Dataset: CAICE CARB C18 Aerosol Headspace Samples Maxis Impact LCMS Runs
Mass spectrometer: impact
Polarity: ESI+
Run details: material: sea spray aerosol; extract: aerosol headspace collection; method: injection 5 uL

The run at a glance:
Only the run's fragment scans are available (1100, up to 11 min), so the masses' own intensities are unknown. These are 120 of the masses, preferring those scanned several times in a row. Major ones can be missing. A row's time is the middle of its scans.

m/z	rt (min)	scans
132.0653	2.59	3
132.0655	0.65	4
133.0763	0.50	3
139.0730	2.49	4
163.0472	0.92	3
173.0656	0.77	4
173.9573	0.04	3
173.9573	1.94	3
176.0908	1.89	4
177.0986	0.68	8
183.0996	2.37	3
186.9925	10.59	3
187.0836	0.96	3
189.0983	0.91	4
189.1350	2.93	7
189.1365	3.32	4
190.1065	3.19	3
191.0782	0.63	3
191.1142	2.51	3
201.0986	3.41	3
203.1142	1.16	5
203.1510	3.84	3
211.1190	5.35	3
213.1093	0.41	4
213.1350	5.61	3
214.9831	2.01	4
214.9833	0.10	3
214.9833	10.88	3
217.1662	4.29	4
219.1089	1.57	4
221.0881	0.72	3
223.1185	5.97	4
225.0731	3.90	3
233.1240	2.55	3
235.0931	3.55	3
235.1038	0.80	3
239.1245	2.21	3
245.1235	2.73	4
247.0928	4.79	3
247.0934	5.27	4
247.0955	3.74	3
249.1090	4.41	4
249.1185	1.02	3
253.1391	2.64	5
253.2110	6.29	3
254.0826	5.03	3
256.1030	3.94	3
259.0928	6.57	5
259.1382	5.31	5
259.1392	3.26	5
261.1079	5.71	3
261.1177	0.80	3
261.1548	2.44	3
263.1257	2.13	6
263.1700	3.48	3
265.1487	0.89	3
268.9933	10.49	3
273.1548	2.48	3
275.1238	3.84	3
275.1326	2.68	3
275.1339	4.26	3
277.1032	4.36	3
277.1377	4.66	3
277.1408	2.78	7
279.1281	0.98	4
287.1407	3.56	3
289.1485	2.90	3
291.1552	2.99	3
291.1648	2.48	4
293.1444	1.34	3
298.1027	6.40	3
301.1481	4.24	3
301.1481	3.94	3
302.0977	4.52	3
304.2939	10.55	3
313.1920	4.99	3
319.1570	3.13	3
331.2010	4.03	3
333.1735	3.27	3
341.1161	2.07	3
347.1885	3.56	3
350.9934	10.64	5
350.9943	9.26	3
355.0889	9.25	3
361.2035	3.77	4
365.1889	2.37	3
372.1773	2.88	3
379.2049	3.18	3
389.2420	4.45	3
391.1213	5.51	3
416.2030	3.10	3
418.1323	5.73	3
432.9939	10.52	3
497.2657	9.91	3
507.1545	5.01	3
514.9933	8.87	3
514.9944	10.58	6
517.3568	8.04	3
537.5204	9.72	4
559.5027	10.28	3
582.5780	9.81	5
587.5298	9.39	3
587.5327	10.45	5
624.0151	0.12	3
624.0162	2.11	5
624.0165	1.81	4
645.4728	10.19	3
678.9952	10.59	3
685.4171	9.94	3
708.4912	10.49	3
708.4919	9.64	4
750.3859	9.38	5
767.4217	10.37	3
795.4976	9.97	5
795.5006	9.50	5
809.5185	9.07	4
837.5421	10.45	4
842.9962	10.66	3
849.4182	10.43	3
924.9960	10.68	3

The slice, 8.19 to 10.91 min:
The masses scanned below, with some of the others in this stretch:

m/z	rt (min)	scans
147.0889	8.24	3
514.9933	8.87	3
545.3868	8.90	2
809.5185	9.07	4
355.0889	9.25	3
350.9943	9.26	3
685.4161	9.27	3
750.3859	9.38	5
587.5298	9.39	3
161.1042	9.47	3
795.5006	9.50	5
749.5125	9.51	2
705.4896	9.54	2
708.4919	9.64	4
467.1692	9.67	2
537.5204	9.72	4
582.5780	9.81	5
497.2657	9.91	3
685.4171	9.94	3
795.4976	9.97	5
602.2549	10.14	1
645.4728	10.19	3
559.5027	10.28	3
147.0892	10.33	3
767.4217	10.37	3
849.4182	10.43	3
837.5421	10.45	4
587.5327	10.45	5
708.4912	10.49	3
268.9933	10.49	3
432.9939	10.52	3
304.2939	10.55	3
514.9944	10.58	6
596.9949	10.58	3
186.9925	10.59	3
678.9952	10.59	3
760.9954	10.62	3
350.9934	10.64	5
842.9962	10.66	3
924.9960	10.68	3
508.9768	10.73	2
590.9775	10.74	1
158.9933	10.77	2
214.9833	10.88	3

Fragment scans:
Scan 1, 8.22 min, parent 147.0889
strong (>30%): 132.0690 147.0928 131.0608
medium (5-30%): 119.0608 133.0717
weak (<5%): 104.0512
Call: [M+H]+ of C9H10N2; best candidate, uncertain: 2-Ethylbenzimidazole, CCc1nc2ccccc2[nH]1.
Chance of each structure for C9H10N2 [M+H]+: 2-Ethylbenzimidazole, CCc1nc2ccccc2[nH]1, p=0.64 | other, p=0.36

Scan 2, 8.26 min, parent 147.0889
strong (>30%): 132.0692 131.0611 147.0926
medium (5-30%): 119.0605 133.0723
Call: [M+H]+ of C9H10N2; best candidate, uncertain: 2-Ethylbenzimidazole, CCc1nc2ccccc2[nH]1.
Chance of each structure for C9H10N2 [M+H]+: 2-Ethylbenzimidazole, CCc1nc2ccccc2[nH]1, p=0.64 | other, p=0.36

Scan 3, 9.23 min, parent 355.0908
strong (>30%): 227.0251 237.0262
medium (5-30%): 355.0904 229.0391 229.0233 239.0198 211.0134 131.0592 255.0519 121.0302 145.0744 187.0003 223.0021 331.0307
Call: Ranked ion formulas (unconfirmed): C18H15N2O6+, score 0.29.

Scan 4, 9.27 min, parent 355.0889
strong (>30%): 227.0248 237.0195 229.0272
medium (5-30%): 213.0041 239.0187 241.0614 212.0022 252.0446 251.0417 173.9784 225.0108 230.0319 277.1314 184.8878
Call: Ranked ion formulas (unconfirmed): C11H20N2O9P+, score 0.20; C16H14F3N2O4+, score 0.12.

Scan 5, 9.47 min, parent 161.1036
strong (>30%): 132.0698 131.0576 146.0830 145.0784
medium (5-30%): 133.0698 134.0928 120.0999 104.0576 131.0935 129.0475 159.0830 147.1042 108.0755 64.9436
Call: Losses from the precursor: HCN to 134.0928, CH2O to 131.0935.

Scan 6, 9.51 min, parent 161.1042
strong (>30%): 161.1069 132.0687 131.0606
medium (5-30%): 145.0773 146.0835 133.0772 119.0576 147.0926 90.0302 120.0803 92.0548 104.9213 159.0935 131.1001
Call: Losses from the precursor: C3H6 to 119.0576.

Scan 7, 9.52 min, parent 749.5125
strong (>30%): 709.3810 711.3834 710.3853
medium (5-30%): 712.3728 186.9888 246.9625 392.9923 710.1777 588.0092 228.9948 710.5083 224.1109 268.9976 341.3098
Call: Tentative composition C38H73N2O12+. Some main peaks are unassigned, so the spectrum may be mixed.

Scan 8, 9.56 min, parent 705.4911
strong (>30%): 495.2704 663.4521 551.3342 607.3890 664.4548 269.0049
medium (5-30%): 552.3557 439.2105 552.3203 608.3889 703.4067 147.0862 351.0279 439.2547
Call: Losses from the precursor: C3H6 to 663.4521.

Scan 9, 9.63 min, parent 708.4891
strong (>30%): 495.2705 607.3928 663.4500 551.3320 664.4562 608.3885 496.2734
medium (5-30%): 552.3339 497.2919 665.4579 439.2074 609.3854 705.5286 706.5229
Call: Ranked ion formulas (unconfirmed): C36H70NO12+, score 0.08.

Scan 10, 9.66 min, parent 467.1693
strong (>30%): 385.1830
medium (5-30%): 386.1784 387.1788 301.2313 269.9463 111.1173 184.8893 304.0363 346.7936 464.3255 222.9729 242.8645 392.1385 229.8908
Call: Losses from the precursor: C2H5NO2 to 392.1385. Fragments with one fitting formula: 111.1173 C8H15+.

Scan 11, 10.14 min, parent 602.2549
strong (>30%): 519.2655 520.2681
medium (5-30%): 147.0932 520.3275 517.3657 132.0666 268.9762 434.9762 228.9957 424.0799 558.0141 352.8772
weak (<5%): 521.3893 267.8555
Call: Ranked ion formulas (unconfirmed): C24H45NO14P+, score 0.10.

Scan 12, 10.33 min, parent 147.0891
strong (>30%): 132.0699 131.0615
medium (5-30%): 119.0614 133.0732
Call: [M+H]+ of C9H10N2; best candidate, uncertain: 2-Ethylbenzimidazole, CCc1nc2ccccc2[nH]1.
Chance of each structure for C9H10N2 [M+H]+: 2-Ethylbenzimidazole, CCc1nc2ccccc2[nH]1, p=0.64 | other, p=0.36

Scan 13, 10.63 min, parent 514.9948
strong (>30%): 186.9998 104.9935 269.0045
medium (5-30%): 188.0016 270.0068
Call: Formula only (level 4): C12H17BrF2N2O13, [M+H]+.

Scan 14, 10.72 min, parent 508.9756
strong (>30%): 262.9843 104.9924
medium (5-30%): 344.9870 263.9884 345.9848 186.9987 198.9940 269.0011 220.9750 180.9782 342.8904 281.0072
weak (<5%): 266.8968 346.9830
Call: Reads as inorganic or metal-containing ion.

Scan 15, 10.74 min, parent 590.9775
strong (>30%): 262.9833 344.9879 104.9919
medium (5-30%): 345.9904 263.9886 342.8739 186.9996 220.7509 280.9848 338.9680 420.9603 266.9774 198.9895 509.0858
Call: Reads as inorganic or metal-containing ion. A better scan would help confirm this.

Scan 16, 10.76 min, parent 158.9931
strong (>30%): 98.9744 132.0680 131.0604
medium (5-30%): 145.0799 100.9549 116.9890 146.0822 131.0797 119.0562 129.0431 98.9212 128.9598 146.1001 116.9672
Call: Reads as inorganic or metal-containing ion. A better scan would help confirm this.

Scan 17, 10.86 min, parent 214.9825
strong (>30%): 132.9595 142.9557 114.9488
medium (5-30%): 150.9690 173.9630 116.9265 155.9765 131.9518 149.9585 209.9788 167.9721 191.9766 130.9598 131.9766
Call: Reads as inorganic or metal-containing ion.

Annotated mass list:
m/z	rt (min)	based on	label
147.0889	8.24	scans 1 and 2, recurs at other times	tentatively 2-Ethylbenzimidazole, C9H10N2 [M+H]+ (perhaps background, or a peak's tail)
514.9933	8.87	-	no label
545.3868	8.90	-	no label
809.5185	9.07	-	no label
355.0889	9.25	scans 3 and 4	no label
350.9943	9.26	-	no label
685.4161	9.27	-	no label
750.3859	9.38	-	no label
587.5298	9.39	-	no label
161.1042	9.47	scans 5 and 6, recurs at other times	no label (perhaps background, or a peak's tail)
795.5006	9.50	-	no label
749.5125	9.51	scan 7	tentatively C38H73N2O12+ (the spectrum may be mixed)
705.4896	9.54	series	probably a PEG-type polymer or detergent, one of a series 44.026 Da apart in neutral mass
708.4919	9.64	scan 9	no label
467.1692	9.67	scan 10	no label
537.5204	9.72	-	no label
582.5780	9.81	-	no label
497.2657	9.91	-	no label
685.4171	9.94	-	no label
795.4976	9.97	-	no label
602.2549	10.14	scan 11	no label
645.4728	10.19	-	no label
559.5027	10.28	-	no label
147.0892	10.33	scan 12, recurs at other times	tentatively 2-Ethylbenzimidazole, C9H10N2 [M+H]+ (perhaps background, or a peak's tail)
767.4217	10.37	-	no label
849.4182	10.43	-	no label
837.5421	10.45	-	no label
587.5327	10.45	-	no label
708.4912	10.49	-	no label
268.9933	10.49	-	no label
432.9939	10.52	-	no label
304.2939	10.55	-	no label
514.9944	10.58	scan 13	probably C12H17BrF2N2O13 [M+H]+
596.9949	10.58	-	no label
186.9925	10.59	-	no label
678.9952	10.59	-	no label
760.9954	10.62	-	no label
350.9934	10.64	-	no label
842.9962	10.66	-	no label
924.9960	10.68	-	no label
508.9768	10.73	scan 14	probably an inorganic or metal-containing ion
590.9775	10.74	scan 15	probably an inorganic or metal-containing ion
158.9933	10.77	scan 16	probably an inorganic or metal-containing ion
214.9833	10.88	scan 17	probably an inorganic or metal-containing ion